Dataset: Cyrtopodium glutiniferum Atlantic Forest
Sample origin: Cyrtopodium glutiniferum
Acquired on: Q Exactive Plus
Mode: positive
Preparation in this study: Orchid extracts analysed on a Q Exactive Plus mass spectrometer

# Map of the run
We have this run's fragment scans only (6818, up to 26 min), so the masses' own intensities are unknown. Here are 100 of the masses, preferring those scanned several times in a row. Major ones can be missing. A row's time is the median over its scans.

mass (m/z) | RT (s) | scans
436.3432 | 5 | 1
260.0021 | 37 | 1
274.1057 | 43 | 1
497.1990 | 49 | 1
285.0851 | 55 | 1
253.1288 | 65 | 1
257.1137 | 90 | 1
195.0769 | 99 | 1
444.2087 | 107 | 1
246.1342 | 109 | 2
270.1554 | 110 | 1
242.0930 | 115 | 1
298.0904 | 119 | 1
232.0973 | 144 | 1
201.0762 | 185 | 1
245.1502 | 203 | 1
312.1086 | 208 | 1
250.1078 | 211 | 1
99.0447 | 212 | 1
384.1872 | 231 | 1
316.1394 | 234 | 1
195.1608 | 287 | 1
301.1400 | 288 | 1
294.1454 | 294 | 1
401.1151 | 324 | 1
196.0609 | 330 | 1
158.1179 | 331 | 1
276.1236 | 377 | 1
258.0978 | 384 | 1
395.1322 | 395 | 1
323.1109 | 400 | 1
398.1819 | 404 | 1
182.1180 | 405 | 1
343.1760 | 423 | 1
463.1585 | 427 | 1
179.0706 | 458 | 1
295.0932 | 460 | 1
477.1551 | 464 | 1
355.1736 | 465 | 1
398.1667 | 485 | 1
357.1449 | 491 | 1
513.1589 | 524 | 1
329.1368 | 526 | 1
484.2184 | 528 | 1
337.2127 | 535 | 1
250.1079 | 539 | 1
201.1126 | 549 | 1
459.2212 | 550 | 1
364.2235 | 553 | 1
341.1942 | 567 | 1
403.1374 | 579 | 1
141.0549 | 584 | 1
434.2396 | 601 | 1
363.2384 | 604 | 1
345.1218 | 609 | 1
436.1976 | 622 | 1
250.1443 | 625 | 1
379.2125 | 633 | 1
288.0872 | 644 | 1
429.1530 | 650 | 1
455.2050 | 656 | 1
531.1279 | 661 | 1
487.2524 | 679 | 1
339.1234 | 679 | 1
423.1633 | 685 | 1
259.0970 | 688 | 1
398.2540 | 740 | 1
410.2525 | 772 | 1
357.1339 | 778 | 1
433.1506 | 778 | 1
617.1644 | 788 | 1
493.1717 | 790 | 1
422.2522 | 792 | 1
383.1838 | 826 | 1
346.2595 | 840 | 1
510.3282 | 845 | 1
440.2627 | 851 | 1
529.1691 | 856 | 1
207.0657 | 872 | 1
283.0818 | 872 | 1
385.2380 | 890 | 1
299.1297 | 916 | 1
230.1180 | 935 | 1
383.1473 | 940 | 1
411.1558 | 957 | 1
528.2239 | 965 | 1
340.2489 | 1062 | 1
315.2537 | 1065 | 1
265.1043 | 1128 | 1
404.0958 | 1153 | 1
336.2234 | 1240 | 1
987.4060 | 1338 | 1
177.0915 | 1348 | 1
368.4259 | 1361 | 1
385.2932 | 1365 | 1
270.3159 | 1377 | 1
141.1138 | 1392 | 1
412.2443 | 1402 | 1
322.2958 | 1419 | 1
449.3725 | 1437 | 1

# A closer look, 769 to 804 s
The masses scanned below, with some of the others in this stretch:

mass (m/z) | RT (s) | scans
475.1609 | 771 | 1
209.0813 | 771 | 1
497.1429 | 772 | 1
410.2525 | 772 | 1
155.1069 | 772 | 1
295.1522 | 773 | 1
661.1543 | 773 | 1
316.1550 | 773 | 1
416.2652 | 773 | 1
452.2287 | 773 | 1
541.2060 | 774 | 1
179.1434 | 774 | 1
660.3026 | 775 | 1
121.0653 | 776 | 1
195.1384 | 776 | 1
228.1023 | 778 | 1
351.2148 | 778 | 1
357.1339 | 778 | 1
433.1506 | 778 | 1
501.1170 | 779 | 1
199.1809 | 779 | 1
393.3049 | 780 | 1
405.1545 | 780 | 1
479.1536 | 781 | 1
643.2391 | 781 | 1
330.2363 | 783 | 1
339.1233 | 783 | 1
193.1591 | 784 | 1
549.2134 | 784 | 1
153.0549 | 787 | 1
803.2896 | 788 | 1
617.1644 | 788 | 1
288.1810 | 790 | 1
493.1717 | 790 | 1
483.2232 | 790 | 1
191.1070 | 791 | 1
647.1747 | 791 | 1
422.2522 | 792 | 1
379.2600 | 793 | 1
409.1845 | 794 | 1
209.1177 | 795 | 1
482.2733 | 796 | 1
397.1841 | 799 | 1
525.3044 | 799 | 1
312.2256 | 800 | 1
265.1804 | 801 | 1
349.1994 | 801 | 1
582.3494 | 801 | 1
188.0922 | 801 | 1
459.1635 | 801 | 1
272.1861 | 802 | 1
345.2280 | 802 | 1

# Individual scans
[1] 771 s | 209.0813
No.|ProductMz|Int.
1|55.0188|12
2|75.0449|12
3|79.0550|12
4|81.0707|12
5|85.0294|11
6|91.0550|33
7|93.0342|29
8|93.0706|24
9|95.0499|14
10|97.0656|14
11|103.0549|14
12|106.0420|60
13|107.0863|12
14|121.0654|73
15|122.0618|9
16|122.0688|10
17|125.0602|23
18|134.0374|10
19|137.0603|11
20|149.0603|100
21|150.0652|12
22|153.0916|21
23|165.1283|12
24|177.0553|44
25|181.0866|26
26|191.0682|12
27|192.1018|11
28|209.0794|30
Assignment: The ion is C11H13O4+. Confidence 1.00.
Fragment ions:
55.0188 C3H3O+
75.0449 C3H7O2+
79.0550 C6H7+
81.0707 C6H9+
85.0294 C4H5O2+
91.0550 C7H7+
93.0342 C6H5O+
93.0706 C7H9+
95.0499 C6H7O+
97.0656 C6H9O+
103.0549 C8H7+
106.0420 C7H6O+•
107.0863 C8H11+
121.0654 C8H9O+ (loss of C3H4O3)
125.0602 C7H9O2+ (loss of C4H4O2)
134.0374 C8H6O2+•
137.0603 C8H9O2+ (loss of C3H4O2)
149.0603 C9H9O2+ (loss of C2H4O2)
153.0916 C9H13O2+ (loss of C2O2)
177.0553 C10H9O3+ (loss of CH4O)
181.0866 C10H13O3+ (loss of CO)

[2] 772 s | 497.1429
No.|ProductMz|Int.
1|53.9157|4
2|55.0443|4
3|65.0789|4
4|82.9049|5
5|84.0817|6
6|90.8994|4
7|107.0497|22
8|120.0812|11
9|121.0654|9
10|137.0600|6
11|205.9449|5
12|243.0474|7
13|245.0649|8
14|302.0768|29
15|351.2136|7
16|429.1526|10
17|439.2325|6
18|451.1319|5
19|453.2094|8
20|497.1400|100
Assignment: Small ions: 121.0654 C8H9O+, 120.0812 C8H10N+, 107.0497 C7H7O+, 84.0817 C5H10N+. Commonly read as 120.0812 (phenylalanine immonium), 84.0817 (lysine or pipecolate immonium), though other structures fit.

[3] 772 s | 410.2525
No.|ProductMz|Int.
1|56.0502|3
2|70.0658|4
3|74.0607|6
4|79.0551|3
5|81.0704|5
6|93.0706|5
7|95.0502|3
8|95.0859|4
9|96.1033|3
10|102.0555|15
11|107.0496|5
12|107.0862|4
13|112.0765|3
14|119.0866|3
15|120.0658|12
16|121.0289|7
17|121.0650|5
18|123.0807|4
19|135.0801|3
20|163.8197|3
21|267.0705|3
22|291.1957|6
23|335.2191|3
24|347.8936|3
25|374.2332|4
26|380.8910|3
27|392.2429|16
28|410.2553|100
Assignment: Precursor loses H2O to 392.2429, 2 H2O to 374.2332. Small ions: 123.0807 C8H11O+, 121.0650 C8H9O+, 120.0658 C4H10NO3+, 119.0866 C9H11+, 112.0765 C6H10NO+, 107.0862 C8H11+, 107.0496 C7H7O+, 102.0555 C4H8NO2+, 95.0859 C7H11+, 93.0706 C7H9+, 81.0704 C6H9+, 79.0551 C6H7+, 74.0607 C3H8NO+, 70.0658 C4H8N+, 56.0502 C3H6N+. Commonly read as 70.0658 (proline immonium), though other structures fit. Candidate ion formulas, none certain: C20H37NNaO6+ 0.39.

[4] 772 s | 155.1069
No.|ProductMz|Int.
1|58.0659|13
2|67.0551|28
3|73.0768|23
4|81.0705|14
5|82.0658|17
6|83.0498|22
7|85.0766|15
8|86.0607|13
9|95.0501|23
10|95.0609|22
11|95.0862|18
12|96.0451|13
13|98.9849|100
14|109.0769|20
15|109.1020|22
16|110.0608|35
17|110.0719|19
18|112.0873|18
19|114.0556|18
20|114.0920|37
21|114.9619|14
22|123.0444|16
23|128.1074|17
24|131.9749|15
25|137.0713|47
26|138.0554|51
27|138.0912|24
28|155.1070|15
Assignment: Precursor loses CH2O2 to 109.1020, C2H4O2 to 95.0862. Small ions: 114.0920 C6H12NO+, 112.0873 C5H10N3+, 110.0719 C5H8N3+, 110.0608 C6H8NO+, 109.1020 C8H13+, 109.0769 C6H9N2+, 96.0451 C5H6NO+, 95.0862 C7H11+, 95.0609 C5H7N2+, 95.0501 C6H7O+, 86.0607 C4H8NO+, 85.0766 C4H9N2+, 83.0498 C5H7O+, 82.0658 C5H8N+, 81.0705 C6H9+. Commonly read as 110.0719 (histidine immonium), though other structures fit.

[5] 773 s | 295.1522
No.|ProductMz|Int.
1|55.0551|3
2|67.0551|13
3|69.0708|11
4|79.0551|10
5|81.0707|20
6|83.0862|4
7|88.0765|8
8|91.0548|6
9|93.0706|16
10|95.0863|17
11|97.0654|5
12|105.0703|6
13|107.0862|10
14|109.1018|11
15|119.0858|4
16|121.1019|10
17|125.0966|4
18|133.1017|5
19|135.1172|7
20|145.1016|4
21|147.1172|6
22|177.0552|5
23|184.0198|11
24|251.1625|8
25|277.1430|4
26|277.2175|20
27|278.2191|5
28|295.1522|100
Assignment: Ion formula probably C14H24NaO5+. Confidence 0.52.
Fragment ions:
55.0551 C4H7+
67.0551 C5H7+
69.0708 C5H9+
79.0551 C6H7+
81.0707 C6H9+
83.0862 C6H11+
91.0548 C7H7+
93.0706 C7H9+
95.0863 C7H11+
97.0654 C6H9O+
105.0703 C8H9+
107.0862 C8H11+
109.1018 C8H13+
119.0858 C9H11+
121.1019 C9H13+
125.0966 C8H13O+
133.1017 C10H13+
135.1172 C10H15+
145.1016 C11H13+
147.1172 C11H15+
251.1625 C13H24NaO3+ (loss of CO2)
277.1430 C14H22NaO4+ (loss of H2O)
295.1522 C14H24NaO5+ precursor

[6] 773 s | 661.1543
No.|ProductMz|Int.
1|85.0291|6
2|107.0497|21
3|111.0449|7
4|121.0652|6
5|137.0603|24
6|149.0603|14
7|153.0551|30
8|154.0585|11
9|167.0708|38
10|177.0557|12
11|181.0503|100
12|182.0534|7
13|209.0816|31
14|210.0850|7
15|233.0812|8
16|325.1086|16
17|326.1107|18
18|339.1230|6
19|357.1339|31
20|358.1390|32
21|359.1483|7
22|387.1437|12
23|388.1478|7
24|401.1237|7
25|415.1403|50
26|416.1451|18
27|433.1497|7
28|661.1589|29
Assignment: Small ions: 153.0551 C8H9O3+, 121.0652 C8H9O+, 111.0449 C6H7O2+, 107.0497 C7H7O+, 85.0291 C4H5O2+.

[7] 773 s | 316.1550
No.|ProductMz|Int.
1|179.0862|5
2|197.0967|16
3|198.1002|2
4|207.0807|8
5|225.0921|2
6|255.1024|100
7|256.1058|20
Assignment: The ion is C18H22NO4+. Confidence 1.00.
Fragment ions:
179.0862 C14H11+
197.0967 C14H13O+
207.0807 C15H11O+
255.1024 C16H15O3+ (loss of C2H7NO)

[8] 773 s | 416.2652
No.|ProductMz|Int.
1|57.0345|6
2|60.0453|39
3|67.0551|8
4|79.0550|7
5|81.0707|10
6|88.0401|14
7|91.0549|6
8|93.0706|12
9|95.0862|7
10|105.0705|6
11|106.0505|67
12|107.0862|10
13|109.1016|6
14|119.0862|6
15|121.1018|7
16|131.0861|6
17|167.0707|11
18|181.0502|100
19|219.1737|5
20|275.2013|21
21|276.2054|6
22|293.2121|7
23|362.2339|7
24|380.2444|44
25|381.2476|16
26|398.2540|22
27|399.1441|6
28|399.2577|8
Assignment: C21H38NO7+; most likely C21H37NO7 as [M+H]+. No structure assigned. Confidence 0.89.
Fragment ions:
57.0345 C3H5O+
60.0453 C2H6NO+
67.0551 C5H7+
79.0550 C6H7+
81.0707 C6H9+
88.0401 C3H6NO2+
91.0549 C7H7+
93.0706 C7H9+
95.0862 C7H11+
105.0705 C8H9+
106.0505 C3H8NO3+
107.0862 C8H11+
109.1016 C8H13+
119.0862 C9H11+
121.1018 C9H13+
131.0861 C10H11+
167.0707 C9H11O3+
181.0502 C9H9O4+
275.2013 C18H27O2+
293.2121 C18H29O3+
362.2339 C21H32NO4+ (loss of 3 H2O)
380.2444 C21H34NO5+ (loss of 2 H2O)

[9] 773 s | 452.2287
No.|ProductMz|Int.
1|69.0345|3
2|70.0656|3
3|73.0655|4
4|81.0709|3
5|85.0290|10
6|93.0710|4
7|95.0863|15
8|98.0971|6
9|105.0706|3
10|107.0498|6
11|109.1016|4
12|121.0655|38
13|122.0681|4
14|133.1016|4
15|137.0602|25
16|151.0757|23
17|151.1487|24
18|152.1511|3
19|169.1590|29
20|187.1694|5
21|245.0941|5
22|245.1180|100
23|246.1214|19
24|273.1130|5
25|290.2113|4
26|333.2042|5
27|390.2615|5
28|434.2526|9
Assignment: C23H34NO8+; most likely C23H30O8 as [M+NH4]+. No structure assigned. Confidence 0.83.
Fragment ions:
73.0655 C4H9O+
85.0290 C4H5O2+
95.0863 C7H11+
107.0498 C7H7O+
121.0655 C8H9O+
137.0602 C8H9O2+
151.0757 C9H11O2+
151.1487 C11H19+
169.1590 C11H21O+
187.1694 C11H23O2+
245.1180 C15H17O3+
273.1130 C16H17O4+

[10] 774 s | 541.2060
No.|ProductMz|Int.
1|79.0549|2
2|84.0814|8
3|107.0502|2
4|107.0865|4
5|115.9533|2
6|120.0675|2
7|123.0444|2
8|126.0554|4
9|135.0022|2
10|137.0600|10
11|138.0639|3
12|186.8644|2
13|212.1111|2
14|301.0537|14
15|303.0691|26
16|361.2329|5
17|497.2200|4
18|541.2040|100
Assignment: Small ions: 126.0554 C6H8NO2+, 123.0444 C7H7O2+, 107.0865 C8H11+, 107.0502 C7H7O+, 84.0814 C5H10N+, 79.0549 C6H7+. Commonly read as 84.0814 (lysine or pipecolate immonium), though other structures fit.

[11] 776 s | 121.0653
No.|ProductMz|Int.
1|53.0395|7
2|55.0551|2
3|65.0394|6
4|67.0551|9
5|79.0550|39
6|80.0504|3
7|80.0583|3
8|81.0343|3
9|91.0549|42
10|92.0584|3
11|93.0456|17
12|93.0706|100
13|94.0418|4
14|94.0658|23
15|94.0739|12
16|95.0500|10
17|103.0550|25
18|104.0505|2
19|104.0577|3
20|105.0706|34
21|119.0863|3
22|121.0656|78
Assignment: The ion is C8H9O+. Confidence 1.00. Likely class: Benzene and substituted derivatives.
Fragment ions:
53.0395 C4H5+ (loss of C4H4O)
65.0394 C5H5+ (loss of C3H4O)
67.0551 C5H7+ (loss of C3H2O)
79.0550 C6H7+ (loss of C2H2O)
91.0549 C7H7+ (loss of CH2O)
93.0706 C7H9+ (loss of CO)
95.0500 C6H7O+ (loss of C2H2)
103.0550 C8H7+ (loss of H2O)
121.0656 C8H9O+ precursor

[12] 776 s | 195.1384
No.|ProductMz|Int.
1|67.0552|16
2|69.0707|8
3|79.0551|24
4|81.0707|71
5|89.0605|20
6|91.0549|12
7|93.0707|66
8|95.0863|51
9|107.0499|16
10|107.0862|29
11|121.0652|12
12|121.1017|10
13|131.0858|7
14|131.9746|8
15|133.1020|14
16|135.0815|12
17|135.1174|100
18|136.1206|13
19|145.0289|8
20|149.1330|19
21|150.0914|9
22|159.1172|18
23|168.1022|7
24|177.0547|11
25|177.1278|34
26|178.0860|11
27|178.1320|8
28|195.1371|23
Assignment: The ion is C12H19O2+. Confidence 1.00.
Fragment ions:
67.0552 C5H7+
69.0707 C5H9+
79.0551 C6H7+
81.0707 C6H9+
91.0549 C7H7+
93.0707 C7H9+
95.0863 C7H11+
107.0499 C7H7O+ (loss of C5H12O)
107.0862 C8H11+ (loss of C4H8O2)
121.0652 C8H9O+ (loss of C4H10O)
121.1017 C9H13+ (loss of C3H6O2)
131.0858 C10H11+
133.1020 C10H13+ (loss of C2H6O2)
135.0815 C9H11O+ (loss of C3H8O)
135.1174 C10H15+ (loss of C2H4O2)
149.1330 C11H17+ (loss of CH2O2)
159.1172 C12H15+ (loss of 2 H2O)
177.1278 C12H17O+ (loss of H2O)
195.1371 C12H19O2+ precursor

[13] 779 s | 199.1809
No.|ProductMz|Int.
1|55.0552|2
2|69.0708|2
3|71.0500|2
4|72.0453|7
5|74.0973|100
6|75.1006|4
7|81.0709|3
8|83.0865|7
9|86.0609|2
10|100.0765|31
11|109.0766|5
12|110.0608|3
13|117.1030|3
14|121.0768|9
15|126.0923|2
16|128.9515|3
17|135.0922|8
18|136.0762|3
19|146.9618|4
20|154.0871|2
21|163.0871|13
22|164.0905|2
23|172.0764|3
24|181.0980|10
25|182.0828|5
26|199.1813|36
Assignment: C11H23N2O+; most likely C11H22N2O as [M+H]+. No structure assigned. Confidence 0.97. Likely class: Organic carbonic acids and derivatives.
Candidates for C11H22N2O [M+H]+, with the chance of each:
3-cyclohexyl-1,1-diethylurea, CCN(CC)C(=O)NC1CCCCC1 (0.17)
3-(cyclopentylmethyl)-1,1-diethylurea, CCN(CC)C(=O)NCC1CCCC1 (0.05)
other (0.78)
Fragment ions:
72.0453 C3H6NO+
74.0973 C4H12N+
83.0865 C6H11+
100.0765 C5H10NO+ (loss of C6H13N)
109.0766 C6H9N2+
199.1813 C11H23N2O+ precursor

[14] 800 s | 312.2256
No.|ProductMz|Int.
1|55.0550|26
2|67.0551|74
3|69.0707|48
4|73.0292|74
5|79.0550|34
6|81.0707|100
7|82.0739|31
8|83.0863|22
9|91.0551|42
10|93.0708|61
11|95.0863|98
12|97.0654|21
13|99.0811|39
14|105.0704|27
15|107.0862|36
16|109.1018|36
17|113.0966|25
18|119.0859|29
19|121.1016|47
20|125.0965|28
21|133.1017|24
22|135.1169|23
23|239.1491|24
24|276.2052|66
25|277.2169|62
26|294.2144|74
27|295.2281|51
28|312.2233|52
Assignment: Precursor loses 2 H2O to 276.2052. Small ions: 113.0966 C7H13O+, 109.1018 C8H13+, 107.0862 C8H11+, 105.0704 C8H9+, 99.0811 C6H11O+, 97.0654 C6H9O+, 95.0863 C7H11+, 93.0708 C7H9+, 91.0551 C7H7+, 83.0863 C6H11+, 81.0707 C6H9+, 79.0550 C6H7+, 73.0292 C3H5O2+, 69.0707 C5H9+. Commonly read as 91.0551 (benzyl or tropylium), though other structures fit.

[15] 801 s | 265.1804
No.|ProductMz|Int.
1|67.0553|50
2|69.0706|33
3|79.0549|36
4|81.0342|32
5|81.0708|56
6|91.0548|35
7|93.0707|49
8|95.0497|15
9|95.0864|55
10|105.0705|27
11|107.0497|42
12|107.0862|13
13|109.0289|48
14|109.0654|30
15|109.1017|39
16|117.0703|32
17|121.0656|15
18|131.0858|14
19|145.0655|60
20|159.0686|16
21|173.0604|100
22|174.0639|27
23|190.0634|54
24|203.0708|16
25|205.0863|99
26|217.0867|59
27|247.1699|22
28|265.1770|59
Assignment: Precursor loses H2O to 247.1699. Small ions: 131.0858 C10H11+, 121.0656 C8H9O+, 117.0703 C9H9+, 109.1017 C8H13+, 109.0654 C7H9O+, 109.0289 C6H5O2+, 107.0862 C8H11+, 107.0497 C7H7O+, 105.0705 C8H9+, 95.0864 C7H11+, 95.0497 C6H7O+, 93.0707 C7H9+, 91.0548 C7H7+, 81.0708 C6H9+, 81.0342 C5H5O+, 79.0549 C6H7+, 69.0706 C5H9+. Commonly read as 91.0548 (benzyl or tropylium), though other structures fit.

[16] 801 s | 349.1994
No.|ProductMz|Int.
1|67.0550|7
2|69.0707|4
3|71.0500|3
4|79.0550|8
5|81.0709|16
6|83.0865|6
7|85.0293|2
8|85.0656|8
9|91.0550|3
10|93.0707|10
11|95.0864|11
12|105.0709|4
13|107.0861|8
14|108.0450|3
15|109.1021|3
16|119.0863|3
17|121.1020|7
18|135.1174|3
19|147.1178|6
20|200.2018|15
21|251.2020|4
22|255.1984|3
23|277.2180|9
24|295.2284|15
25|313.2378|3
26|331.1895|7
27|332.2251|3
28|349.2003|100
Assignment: C18H30NaO5+; most likely C18H30O5 as [M+Na]+. No structure assigned. A better scan would help confirm this. Confidence 0.89.
Fragment ions:
67.0550 C5H7+
69.0707 C5H9+
71.0500 C4H7O+
79.0550 C6H7+
81.0709 C6H9+
83.0865 C6H11+
85.0293 C4H5O2+
85.0656 C5H9O+
91.0550 C7H7+
93.0707 C7H9+
95.0864 C7H11+
105.0709 C8H9+
107.0861 C8H11+
109.1021 C8H13+
119.0863 C9H11+
121.1020 C9H13+
135.1174 C10H15+
147.1178 C11H15+
251.2020 C16H27O2+ (loss of C2H3NaO3)
331.1895 C18H28NaO4+ (loss of H2O)
349.2003 C18H30NaO5+ precursor

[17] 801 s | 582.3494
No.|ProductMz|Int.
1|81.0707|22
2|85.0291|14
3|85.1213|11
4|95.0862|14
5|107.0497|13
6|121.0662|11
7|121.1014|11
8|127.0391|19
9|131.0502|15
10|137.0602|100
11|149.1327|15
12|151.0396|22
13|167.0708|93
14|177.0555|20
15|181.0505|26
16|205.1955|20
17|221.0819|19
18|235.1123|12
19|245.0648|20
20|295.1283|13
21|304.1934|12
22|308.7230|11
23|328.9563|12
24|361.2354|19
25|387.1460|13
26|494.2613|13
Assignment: C27H52NO12+; most likely C27H48O12 as [M+NH4]+. No structure assigned. A better scan would help confirm this. Confidence 0.84.
Fragment ions:
81.0707 C6H9+
85.0291 C4H5O2+
95.0862 C7H11+
107.0497 C7H7O+
121.0662 C8H9O+
121.1014 C9H13+
127.0391 C6H7O3+
131.0502 C9H7O+
137.0602 C8H9O2+
149.1327 C11H17+
151.0396 C8H7O3+
167.0708 C9H11O3+
177.0555 C10H9O3+
181.0505 C9H9O4+
205.1955 C15H25+
221.0819 C12H13O4+
235.1123 C17H15O+
494.2613 C22H40NO11+ (loss of C5H12O)

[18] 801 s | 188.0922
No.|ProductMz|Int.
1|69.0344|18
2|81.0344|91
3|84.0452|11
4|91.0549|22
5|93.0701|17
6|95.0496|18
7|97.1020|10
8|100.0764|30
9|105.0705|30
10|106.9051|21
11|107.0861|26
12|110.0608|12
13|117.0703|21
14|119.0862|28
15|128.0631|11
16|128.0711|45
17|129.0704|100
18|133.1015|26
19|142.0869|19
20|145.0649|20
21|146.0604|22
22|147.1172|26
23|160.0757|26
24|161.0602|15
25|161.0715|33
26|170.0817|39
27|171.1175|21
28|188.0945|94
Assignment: Precursor loses H2O to 170.0817, CH2O2 to 142.0869, C2H4O2 to 128.0711. Small ions: 170.0817 C8H12NO3+, 142.0869 C7H12NO2+, 128.0711 C6H10NO2+, 119.0862 C9H11+, 110.0608 C6H8NO+, 100.0764 C5H10NO+, 95.0496 C6H7O+, 84.0452 C4H6NO+, 81.0344 C5H5O+.

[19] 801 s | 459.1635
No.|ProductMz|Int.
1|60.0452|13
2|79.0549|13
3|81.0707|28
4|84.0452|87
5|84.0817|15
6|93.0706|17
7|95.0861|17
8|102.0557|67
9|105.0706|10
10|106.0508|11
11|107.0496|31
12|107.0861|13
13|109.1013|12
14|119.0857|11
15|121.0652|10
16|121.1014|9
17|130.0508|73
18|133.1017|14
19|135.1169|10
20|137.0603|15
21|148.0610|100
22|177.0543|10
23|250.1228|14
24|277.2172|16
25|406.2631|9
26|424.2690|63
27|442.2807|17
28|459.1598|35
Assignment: Small ions: 148.0610 C5H10NO4+, 133.1017 C10H13+, 130.0508 C5H8NO3+, 121.1014 C9H13+, 121.0652 C8H9O+, 119.0857 C9H11+, 107.0861 C8H11+, 107.0496 C7H7O+, 106.0508 C3H8NO3+, 105.0706 C8H9+, 102.0557 C4H8NO2+, 95.0861 C7H11+, 93.0706 C7H9+, 84.0817 C5H10N+, 84.0452 C4H6NO+, 81.0707 C6H9+, 79.0549 C6H7+. Commonly read as 84.0817 (lysine or pipecolate immonium), 84.0452 (glutamate or glutamine fragment), though other structures fit.

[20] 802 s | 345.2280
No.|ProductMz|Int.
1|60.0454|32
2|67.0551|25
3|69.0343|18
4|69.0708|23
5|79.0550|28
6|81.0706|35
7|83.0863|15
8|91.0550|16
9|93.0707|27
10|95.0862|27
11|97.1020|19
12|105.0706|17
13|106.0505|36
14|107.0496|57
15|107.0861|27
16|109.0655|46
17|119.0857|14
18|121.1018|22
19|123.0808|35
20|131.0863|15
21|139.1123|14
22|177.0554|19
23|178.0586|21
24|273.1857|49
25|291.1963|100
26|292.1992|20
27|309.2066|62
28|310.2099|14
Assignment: C18H33O6+; most likely C18H32O6 as [M+H]+. No structure assigned. Confidence 0.76.
Fragment ions:
67.0551 C5H7+
69.0343 C4H5O+
69.0708 C5H9+
79.0550 C6H7+
81.0706 C6H9+
83.0863 C6H11+
91.0550 C7H7+
93.0707 C7H9+
95.0862 C7H11+
97.1020 C7H13+
105.0706 C8H9+
107.0496 C7H7O+
107.0861 C8H11+
109.0655 C7H9O+
119.0857 C9H11+
121.1018 C9H13+
123.0808 C8H11O+
131.0863 C10H11+
139.1123 C9H15O+
177.0554 C10H9O3+
273.1857 C18H25O2+
291.1963 C18H27O3+ (loss of 3 H2O)

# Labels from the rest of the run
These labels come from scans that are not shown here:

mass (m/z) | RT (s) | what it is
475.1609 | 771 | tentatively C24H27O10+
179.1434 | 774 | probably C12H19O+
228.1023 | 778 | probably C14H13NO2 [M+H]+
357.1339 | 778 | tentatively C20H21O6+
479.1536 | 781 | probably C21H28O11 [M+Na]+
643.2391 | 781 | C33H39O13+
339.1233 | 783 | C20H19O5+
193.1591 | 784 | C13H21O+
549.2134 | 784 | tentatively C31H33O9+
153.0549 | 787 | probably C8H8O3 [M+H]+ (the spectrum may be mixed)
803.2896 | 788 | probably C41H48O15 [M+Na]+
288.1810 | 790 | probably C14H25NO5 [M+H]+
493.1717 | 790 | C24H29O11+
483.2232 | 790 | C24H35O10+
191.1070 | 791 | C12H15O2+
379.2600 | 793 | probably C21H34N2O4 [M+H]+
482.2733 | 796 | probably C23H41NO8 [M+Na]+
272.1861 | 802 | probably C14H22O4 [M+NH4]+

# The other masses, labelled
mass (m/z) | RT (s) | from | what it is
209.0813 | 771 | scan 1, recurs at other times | C11H13O4+ (perhaps background, or a peak's tail)
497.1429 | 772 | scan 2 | unassigned
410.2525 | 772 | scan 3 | unassigned
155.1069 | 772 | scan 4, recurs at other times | unassigned (perhaps background, or a peak's tail)
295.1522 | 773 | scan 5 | tentatively C14H24NaO5+
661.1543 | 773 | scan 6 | unassigned
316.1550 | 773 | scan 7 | C18H22NO4+
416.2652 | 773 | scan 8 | probably C21H37NO7 [M+H]+
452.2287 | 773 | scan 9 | probably C23H30O8 [M+NH4]+
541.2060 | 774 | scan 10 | unassigned
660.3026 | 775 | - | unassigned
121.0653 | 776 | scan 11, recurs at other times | C8H9O+ (perhaps background, or a peak's tail)
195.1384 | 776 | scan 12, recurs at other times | C12H19O2+ (perhaps background, or a peak's tail)
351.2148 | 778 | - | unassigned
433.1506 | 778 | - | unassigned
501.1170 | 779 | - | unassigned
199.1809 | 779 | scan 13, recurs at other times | probably C11H22N2O [M+H]+ (perhaps background, or a peak's tail)
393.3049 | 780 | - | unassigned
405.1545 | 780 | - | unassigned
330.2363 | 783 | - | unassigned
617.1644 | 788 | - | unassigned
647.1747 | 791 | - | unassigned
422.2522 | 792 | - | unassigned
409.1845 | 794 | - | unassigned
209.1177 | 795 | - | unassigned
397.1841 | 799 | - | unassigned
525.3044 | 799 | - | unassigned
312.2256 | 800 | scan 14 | unassigned
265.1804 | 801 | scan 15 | unassigned
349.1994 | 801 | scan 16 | probably C18H30O5 [M+Na]+
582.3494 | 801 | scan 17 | probably C27H48O12 [M+NH4]+
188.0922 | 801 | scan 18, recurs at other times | unassigned (perhaps background, or a peak's tail)
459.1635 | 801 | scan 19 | unassigned
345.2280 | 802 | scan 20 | probably C18H32O6 [M+H]+